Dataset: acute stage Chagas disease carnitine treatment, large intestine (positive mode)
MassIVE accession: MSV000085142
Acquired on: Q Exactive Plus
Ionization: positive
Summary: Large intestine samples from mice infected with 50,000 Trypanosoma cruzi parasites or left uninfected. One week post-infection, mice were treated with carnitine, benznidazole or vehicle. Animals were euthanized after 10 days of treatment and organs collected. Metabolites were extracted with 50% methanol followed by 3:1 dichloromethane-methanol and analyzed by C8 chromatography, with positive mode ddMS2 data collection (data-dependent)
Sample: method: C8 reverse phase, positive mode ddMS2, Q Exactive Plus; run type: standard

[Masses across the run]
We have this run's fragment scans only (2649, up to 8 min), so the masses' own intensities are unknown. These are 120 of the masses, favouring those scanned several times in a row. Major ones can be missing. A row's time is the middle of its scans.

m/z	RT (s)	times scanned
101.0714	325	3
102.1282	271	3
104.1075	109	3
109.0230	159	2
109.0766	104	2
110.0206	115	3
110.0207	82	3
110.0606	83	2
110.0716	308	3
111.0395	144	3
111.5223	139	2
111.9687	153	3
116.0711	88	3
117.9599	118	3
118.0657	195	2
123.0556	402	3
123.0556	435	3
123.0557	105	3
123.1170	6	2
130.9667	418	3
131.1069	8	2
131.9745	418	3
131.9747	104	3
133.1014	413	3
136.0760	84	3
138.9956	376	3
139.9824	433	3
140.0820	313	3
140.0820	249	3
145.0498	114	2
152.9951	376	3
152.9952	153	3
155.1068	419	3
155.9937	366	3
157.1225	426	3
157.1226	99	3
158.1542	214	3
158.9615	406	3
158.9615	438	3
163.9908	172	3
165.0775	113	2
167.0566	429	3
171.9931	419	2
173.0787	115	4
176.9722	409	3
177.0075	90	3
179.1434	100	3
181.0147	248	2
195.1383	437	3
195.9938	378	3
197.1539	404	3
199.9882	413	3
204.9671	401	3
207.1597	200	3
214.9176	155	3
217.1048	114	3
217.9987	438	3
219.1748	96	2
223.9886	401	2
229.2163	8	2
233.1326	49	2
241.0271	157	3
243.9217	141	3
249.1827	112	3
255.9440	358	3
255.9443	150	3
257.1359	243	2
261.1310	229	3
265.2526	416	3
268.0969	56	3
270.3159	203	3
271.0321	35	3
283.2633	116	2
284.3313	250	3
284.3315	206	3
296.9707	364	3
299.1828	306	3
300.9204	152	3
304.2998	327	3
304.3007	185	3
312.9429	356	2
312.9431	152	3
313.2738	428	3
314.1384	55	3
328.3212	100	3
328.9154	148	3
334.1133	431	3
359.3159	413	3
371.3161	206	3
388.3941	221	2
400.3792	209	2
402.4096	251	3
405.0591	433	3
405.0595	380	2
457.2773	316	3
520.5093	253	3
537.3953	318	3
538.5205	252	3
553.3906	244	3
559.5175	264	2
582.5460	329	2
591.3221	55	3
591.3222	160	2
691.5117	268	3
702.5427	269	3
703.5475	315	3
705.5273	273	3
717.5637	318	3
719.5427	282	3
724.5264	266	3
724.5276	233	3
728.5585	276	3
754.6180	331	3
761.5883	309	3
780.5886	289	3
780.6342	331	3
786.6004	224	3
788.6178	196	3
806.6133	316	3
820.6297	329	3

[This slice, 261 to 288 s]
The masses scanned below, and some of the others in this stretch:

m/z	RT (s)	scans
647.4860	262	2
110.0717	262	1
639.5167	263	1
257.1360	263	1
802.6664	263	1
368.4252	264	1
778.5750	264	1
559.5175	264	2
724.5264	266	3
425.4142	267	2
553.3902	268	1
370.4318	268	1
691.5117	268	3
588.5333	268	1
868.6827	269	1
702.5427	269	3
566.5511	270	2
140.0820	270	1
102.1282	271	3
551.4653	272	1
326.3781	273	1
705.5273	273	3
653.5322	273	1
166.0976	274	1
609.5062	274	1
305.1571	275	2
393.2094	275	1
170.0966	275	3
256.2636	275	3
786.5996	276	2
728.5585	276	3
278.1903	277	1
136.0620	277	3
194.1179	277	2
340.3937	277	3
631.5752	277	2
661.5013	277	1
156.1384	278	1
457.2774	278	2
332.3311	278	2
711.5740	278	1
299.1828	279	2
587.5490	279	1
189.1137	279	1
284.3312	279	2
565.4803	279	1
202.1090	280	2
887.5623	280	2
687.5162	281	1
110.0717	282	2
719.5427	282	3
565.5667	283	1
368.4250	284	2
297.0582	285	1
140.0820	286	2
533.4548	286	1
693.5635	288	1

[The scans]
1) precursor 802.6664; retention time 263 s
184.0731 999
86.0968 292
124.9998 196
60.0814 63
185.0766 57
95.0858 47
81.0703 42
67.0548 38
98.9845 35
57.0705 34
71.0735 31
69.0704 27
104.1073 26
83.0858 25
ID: Level 3: PC O-38:1 | C46H92NO7P | [M+H]+. Sum composition; the individual chains are not resolved.
Peak formulas, by exact mass:
  60.0814 C3H10N+
  81.0703 C6H9+
  86.0968 C5H12N+
  95.0858 C7H11+
  124.9998 C2H6O4P+
  184.0731 C5H15NO4P+

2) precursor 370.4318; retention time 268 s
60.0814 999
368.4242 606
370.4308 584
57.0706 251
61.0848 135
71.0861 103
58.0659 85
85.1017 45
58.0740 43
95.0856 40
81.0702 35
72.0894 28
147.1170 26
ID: Tentatively docosyl(trimethyl)azanium, CCCCCCCCCCCCCCCCCCCCCC[N+](C)(C)C or a related isomer (C25H54N, [M]+). What was isolated is the M+2 isotope of that ion.

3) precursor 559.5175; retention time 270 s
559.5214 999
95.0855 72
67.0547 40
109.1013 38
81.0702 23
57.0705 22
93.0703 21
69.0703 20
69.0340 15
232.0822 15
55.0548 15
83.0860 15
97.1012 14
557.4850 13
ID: Fragments with one fitting formula: 109.1013 C8H13+, 97.1012 C7H13+, 95.0855 C7H11+, 93.0703 C7H9+, 83.0860 C6H11+, 81.0702 C6H9+, 69.0703 C5H9+, 69.0340 C4H5O+, 67.0547 C5H7+, 57.0705 C4H9+, 55.0548 C4H7+. Tentative formulas, best first: C36H67N2O2+ 0.13. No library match.

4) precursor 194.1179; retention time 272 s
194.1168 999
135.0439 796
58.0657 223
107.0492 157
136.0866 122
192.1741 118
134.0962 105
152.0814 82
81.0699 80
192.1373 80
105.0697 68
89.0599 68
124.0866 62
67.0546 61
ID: Likely formula C11H15NO2 ([M+H]+, ion C11H16NO2+).
Peak formulas, by exact mass:
  58.0657 C3H8N+
  67.0546 C5H7+
  81.0699 C6H9+
  105.0697 C8H9+ (C3H7NO2 lost)
  107.0492 C7H7O+ (C4H9NO lost)
  134.0962 C9H12N+ (C2H4O2 lost)
  135.0439 C8H7O2+ (C3H9N lost)
  194.1168 C11H16NO2+ precursor

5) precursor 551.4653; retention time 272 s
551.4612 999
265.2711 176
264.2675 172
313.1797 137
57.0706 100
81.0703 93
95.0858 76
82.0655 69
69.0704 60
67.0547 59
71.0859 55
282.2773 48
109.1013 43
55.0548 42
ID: Fragments with one fitting formula: 109.1013 C8H13+, 95.0858 C7H11+, 82.0655 C5H8N+, 81.0703 C6H9+, 71.0859 C5H11+, 69.0704 C5H9+, 67.0547 C5H7+, 57.0706 C4H9+, 55.0548 C4H7+. Formula: undetermined. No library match.

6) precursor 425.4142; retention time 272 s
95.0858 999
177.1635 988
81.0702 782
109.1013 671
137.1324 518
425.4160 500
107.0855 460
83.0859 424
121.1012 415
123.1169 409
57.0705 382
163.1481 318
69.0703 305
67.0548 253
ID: Ion formula C31H53+; adduct and structure open.
Peak formulas, by exact mass:
  57.0705 C4H9+
  67.0548 C5H7+
  69.0703 C5H9+
  81.0702 C6H9+
  83.0859 C6H11+
  95.0858 C7H11+
  107.0855 C8H11+
  109.1013 C8H13+
  121.1012 C9H13+
  123.1169 C9H15+
  137.1324 C10H17+
  163.1481 C12H19+
  177.1635 C13H21+
  425.4160 C31H53+ precursor

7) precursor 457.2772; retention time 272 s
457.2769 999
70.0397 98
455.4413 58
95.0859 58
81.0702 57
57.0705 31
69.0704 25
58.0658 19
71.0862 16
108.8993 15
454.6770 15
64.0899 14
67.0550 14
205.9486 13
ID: Fragments with one fitting formula: 95.0859 C7H11+, 81.0702 C6H9+, 71.0862 C5H11+, 70.0397 C2H4N3+, 69.0704 C5H9+, 67.0550 C5H7+, 58.0658 C3H8N+, 57.0705 C4H9+. Formula: undetermined. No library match.

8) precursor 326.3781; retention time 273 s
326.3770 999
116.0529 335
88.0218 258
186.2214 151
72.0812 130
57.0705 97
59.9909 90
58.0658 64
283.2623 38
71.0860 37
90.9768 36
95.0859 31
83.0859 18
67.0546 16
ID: Ion formula C22H48N+; adduct and structure open.

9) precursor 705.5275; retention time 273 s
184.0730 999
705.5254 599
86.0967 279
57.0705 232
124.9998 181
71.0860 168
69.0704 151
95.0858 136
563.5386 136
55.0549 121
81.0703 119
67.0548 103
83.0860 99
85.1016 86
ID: Fragments with one fitting formula: 95.0858 C7H11+, 86.0967 C5H12N+, 85.1016 C6H13+, 83.0860 C6H11+, 81.0703 C6H9+, 71.0860 C5H11+, 69.0704 C5H9+, 67.0548 C5H7+, 57.0705 C4H9+, 55.0549 C4H7+. Formula: undetermined. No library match.

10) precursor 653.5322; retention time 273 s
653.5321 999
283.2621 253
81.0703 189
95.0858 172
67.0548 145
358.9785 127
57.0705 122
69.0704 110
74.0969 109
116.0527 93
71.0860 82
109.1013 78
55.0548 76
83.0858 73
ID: Fragments with one fitting formula: 109.1013 C8H13+, 95.0858 C7H11+, 83.0858 C6H11+, 81.0703 C6H9+, 74.0969 C4H12N+, 71.0860 C5H11+, 69.0704 C5H9+, 67.0548 C5H7+, 57.0705 C4H9+, 55.0548 C4H7+. Formula: undetermined. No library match.

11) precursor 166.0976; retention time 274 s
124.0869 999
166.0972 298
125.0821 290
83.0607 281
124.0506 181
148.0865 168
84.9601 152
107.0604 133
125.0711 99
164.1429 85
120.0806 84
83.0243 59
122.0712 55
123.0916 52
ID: Likely formula C8H11N3O ([M+H]+, ion C8H12N3O+).
Candidates for C8H11N3O [M+H]+, with the chance of each:
  N-(2,5-dimethylpyrimidin-4-yl)acetamide, CC(=O)Nc1nc(C)ncc1C (in silico) 9%
  CC(=O)Nc1cnc(C)nc1C (in silico) 4%
  CC(=O)Nc1nc(C)cnc1C (in silico) 4%
  none of these 83%
Peak formulas, by exact mass:
  83.0243 C3H3N2O+ (C5H9N lost)
  83.0607 C4H7N2+ (C4H5NO lost)
  107.0604 C6H7N2+ (C2H5NO lost)
  122.0712 C6H8N3+ (C2H4O lost)
  123.0916 C7H11N2+ (HNCO lost)
  124.0506 C5H6N3O+ (C3H6 lost)
  124.0869 C6H10N3+ (C2H2O lost)
  125.0711 C6H9N2O+ (C2H3N lost)
  148.0865 C8H10N3+ (H2O lost)
  166.0972 C8H12N3O+ precursor

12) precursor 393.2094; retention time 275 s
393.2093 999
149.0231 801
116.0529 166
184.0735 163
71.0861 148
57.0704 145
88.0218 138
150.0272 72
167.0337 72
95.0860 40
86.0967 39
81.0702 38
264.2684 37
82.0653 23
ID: Fragments with one fitting formula: 95.0860 C7H11+, 71.0861 C5H11+, 57.0704 C4H9+. Formula: undetermined. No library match.

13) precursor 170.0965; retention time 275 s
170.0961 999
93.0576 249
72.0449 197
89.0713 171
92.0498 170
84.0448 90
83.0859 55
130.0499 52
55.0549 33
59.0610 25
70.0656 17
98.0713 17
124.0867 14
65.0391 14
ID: Ion formula C12H12N+; adduct and structure open.

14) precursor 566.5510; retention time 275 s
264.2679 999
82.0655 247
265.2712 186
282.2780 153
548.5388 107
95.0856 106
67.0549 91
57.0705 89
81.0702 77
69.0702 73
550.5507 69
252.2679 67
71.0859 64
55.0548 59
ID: [M+H]+ of Cer 18:1;O2/18:0, C36H71NO3 (rule-based lipid annotation).
Peak formulas, by exact mass:
  55.0548 C4H7+
  57.0705 C4H9+
  67.0549 C5H7+
  69.0702 C5H9+
  71.0859 C5H11+
  81.0702 C6H9+
  82.0655 C5H8N+
  95.0856 C7H11+
  252.2679 C17H34N+
  264.2679 C18H34N+
  548.5388 C36H70NO2+ (H2O lost)

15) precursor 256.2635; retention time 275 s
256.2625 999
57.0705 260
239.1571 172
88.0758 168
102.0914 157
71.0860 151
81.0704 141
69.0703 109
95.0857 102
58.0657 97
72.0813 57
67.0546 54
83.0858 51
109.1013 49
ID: Ion formula C16H34NO+; adduct and structure open.
Candidates for C16H33NO [M+H]+, with the chance of each:
  Palmitamide, CCCCCCCCCCCCCCCC(N)=O 21%
  none of these 79%
Peak formulas, by exact mass:
  57.0705 C4H9+
  58.0657 C3H8N+
  67.0546 C5H7+
  69.0703 C5H9+
  71.0860 C5H11+
  72.0813 C4H10N+
  81.0704 C6H9+
  83.0858 C6H11+
  88.0758 C4H10NO+
  95.0857 C7H11+
  102.0914 C5H12NO+
  109.1013 C8H13+
  256.2625 C16H34NO+ precursor

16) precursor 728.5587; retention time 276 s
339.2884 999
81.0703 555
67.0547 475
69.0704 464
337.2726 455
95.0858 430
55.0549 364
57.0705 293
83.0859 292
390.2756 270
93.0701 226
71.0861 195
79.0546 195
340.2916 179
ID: Ion formula C41H79NO7P+; adduct and structure open.
Peak formulas, by exact mass:
  55.0549 C4H7+
  57.0705 C4H9+
  67.0547 C5H7+
  69.0704 C5H9+
  71.0861 C5H11+
  79.0546 C6H7+
  81.0703 C6H9+
  83.0859 C6H11+
  93.0701 C7H9+
  95.0858 C7H11+
  339.2884 C21H39O3+
  390.2756 C20H41NO4P+

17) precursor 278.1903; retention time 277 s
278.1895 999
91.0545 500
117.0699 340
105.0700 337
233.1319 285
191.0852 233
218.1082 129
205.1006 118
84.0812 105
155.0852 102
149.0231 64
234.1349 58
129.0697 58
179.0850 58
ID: Ion formula C20H24N+; adduct and structure open. Likely class: Dibenzocycloheptenes.
Peak formulas, by exact mass:
  84.0812 C5H10N+
  91.0545 C7H7+
  105.0700 C8H9+
  117.0699 C9H9+
  129.0697 C10H9+
  155.0852 C12H11+
  179.0850 C14H11+ (C6H13N lost)
  191.0852 C15H11+ (C5H13N lost)
  205.1006 C16H13+ (C4H11N lost)
  233.1319 C18H17+ (C2H7N lost)
  278.1895 C20H24N+ precursor

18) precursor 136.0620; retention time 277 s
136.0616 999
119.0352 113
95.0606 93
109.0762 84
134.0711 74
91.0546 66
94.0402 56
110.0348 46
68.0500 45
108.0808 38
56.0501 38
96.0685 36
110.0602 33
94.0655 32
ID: Ion formula C5H6N5+; adduct and structure open.

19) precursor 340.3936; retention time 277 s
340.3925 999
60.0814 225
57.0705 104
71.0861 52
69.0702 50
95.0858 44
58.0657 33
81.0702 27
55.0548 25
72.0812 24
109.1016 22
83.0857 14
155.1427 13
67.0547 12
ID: Ion formula C23H50N+; adduct and structure open.
Peak formulas, by exact mass:
  55.0548 C4H7+
  57.0705 C4H9+
  58.0657 C3H8N+
  60.0814 C3H10N+
  69.0702 C5H9+
  71.0861 C5H11+
  72.0812 C4H10N+
  83.0857 C6H11+
  340.3925 C23H50N+ precursor

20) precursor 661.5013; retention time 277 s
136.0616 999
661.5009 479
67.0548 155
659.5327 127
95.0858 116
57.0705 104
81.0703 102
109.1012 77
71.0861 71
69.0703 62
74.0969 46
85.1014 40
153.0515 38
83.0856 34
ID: Fragments with one fitting formula: 109.1012 C8H13+, 95.0858 C7H11+, 81.0703 C6H9+, 71.0861 C5H11+, 69.0703 C5H9+, 67.0548 C5H7+, 57.0705 C4H9+. Formula: undetermined. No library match.

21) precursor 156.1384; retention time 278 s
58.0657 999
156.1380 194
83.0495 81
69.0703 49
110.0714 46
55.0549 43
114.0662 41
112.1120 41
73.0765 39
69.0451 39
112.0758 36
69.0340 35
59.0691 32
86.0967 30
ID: [M+H]+ of C9H17NO, probably Triacetonamine, CC1(C)CC(=O)CC(C)(C)N1.
Candidates for C9H17NO [M+H]+, with the chance of each:
  Triacetonamine, CC1(C)CC(=O)CC(C)(C)N1 82%
  none of these 18%
Peak formulas, by exact mass:
  55.0549 C4H7+
  58.0657 C3H8N+ (C6H10O lost)
  69.0703 C5H9+ (C4H9NO lost)
  83.0495 C5H7O+ (C4H11N lost)
  112.1120 C7H14N+ (C2H4O lost)
  156.1380 C9H18NO+ precursor

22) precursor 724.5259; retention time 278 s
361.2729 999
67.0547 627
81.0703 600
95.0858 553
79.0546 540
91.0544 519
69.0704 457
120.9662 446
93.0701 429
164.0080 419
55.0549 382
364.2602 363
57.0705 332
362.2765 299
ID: Ion formula C41H75NO7P+; adduct and structure open. Likely class: Glycerophospholipids.
Peak formulas, by exact mass:
  55.0549 C4H7+
  57.0705 C4H9+
  67.0547 C5H7+
  69.0704 C5H9+
  79.0546 C6H7+
  81.0703 C6H9+
  91.0544 C7H7+
  93.0701 C7H9+
  95.0858 C7H11+
  361.2729 C23H37O3+
  364.2602 C18H39NO4P+

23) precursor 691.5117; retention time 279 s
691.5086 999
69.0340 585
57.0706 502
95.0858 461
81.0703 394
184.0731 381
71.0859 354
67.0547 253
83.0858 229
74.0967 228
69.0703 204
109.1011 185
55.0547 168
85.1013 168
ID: Fragments with one fitting formula: 109.1011 C8H13+, 95.0858 C7H11+, 85.1013 C6H13+, 83.0858 C6H11+, 81.0703 C6H9+, 74.0967 C4H12N+, 71.0859 C5H11+, 69.0703 C5H9+, 69.0340 C4H5O+, 67.0547 C5H7+, 57.0706 C4H9+, 55.0547 C4H7+. Tentative formulas, best first: C36H71N2O10+ 0.15. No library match.

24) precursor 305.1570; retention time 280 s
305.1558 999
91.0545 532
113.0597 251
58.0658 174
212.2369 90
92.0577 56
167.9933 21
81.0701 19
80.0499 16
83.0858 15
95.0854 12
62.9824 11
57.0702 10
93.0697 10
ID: Fragments with one fitting formula: 113.0597 C6H9O2+, 91.0545 C7H7+, 58.0658 C3H8N+. Formula: undetermined. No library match.

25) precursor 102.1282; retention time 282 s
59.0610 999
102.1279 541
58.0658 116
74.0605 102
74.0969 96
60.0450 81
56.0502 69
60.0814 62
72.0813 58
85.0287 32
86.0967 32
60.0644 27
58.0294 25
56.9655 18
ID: Ion formula C6H16N+; adduct and structure open. Much of the strong signal is not assigned to this ion.

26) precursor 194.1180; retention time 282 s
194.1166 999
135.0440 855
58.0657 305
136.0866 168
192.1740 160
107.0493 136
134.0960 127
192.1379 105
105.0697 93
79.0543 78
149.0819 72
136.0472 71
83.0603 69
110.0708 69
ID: Likely formula C11H15NO2 ([M+H]+, ion C11H16NO2+).
Peak formulas, by exact mass:
  58.0657 C3H8N+
  79.0543 C6H7+
  105.0697 C8H9+ (C3H7NO2 lost)
  107.0493 C7H7O+ (C4H9NO lost)
  134.0960 C9H12N+ (C2H4O2 lost)
  135.0440 C8H7O2+ (C3H9N lost)
  194.1166 C11H16NO2+ precursor

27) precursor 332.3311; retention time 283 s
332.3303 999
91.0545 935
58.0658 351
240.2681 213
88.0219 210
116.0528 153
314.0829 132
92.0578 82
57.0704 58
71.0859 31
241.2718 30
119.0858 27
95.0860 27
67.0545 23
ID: [M]+ of C23H42N; probably Benzyl-dimethyl-tetradecylammonium, CCCCCCCCCCCCCC[N+](C)(C)Cc1ccccc1 or a near isomer. Likely class: Benzene and substituted derivatives.
Peak formulas, by exact mass:
  57.0704 C4H9+
  58.0658 C3H8N+
  91.0545 C7H7+
  240.2681 C16H34N+ (C7H8 lost)
  332.3303 C23H42N+ precursor

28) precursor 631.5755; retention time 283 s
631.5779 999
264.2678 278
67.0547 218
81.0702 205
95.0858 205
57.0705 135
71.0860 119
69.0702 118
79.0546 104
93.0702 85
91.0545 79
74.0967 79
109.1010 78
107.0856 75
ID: Fragments with one fitting formula: 109.1010 C8H13+, 107.0856 C8H11+, 95.0858 C7H11+, 93.0702 C7H9+, 91.0545 C7H7+, 81.0702 C6H9+, 79.0546 C6H7+, 74.0967 C4H12N+, 71.0860 C5H11+, 69.0702 C5H9+, 67.0547 C5H7+, 57.0705 C4H9+. Tentative formulas, best first: C40H75N2O3+ 0.15. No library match.

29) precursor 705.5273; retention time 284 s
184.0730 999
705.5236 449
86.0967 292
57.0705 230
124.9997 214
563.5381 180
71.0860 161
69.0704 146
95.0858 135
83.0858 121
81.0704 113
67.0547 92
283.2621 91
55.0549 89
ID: Fragments with one fitting formula: 95.0858 C7H11+, 86.0967 C5H12N+, 83.0858 C6H11+, 81.0704 C6H9+, 71.0860 C5H11+, 69.0704 C5H9+, 67.0547 C5H7+, 57.0705 C4H9+, 55.0549 C4H7+. Formula: undetermined. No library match.

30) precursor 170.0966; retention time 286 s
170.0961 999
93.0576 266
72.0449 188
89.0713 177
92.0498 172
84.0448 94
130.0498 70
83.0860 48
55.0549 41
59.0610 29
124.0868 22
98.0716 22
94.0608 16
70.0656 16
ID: Ion formula C12H12N+; adduct and structure open.

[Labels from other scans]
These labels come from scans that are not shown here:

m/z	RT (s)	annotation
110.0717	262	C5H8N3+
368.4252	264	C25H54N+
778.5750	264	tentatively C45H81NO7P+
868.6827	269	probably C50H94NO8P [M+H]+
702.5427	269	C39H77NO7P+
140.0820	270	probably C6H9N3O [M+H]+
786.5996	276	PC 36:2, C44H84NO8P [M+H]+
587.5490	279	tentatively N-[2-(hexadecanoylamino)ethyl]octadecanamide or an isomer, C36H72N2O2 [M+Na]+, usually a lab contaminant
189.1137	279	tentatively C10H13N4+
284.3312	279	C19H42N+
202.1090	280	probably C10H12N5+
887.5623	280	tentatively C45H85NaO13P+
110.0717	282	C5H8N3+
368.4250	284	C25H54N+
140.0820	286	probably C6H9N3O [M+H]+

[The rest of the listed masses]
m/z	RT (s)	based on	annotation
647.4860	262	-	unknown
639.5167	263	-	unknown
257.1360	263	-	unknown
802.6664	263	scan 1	PC O-38:1, C46H92NO7P [M+H]+
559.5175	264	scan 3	unknown
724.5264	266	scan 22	C41H75NO7P+
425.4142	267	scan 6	C31H53+
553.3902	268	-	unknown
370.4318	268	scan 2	perhaps an isotope peak of C25H54N+
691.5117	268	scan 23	unknown
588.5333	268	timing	probably [M+Na]+ of the molecule that gives 566.5511 (Cer 18:1;O2/18:0)
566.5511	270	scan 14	Cer 18:1;O2/18:0, C36H71NO3 [M+H]+
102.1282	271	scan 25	probably C6H16N+ (the spectrum may be mixed)
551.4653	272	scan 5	unknown
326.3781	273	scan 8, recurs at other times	probably C22H48N+ (perhaps background, or a peak's tail)
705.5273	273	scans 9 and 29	unknown
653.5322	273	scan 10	unknown
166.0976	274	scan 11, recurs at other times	probably C8H11N3O [M+H]+ (perhaps background, or a peak's tail)
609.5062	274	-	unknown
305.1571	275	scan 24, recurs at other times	unknown (perhaps background, or a peak's tail)
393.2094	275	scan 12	unknown
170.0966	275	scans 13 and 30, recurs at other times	probably C12H12N+ (perhaps background, or a peak's tail)
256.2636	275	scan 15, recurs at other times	C16H34NO+ (perhaps background, or a peak's tail)
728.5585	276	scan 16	C41H79NO7P+
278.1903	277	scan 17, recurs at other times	C20H24N+ (perhaps background, or a peak's tail)
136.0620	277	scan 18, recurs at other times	probably C5H6N5+ (perhaps background, or a peak's tail)
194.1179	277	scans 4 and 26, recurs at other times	probably C11H15NO2 [M+H]+ (perhaps background, or a peak's tail)
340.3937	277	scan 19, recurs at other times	C23H50N+ (perhaps background, or a peak's tail)
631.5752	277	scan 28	unknown
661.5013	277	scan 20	unknown
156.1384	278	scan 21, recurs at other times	likely Triacetonamine, C9H17NO [M+H]+, usually a lab contaminant (perhaps background, or a peak's tail)
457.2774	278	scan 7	unknown
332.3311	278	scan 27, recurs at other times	likely Benzyl-dimethyl-tetradecylammonium or an isomer, C23H42N [M]+, usually a lab contaminant (perhaps background, or a peak's tail)
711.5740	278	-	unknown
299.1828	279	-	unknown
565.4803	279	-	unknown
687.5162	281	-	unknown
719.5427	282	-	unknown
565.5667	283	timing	probably [M+H]+ of the molecule that gives 587.5490 (tentatively N-[2-(hexadecanoylamino)ethyl]octadecanamide or an isomer), usually a lab contaminant
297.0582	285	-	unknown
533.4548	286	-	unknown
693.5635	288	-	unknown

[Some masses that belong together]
- At 270 s, 2 masses probably come from one molecule, Cer 18:1;O2/18:0 (C36H71NO3): 566.5511 [M+H]+ and 588.5333 [M+Na]+.
- At 279 s, 2 masses probably come from one molecule, tentatively N-[2-(hexadecanoylamino)ethyl]octadecanamide or an isomer (C36H72N2O2), usually a lab contaminant: 587.5490 [M+Na]+ and 565.5667 [M+H]+.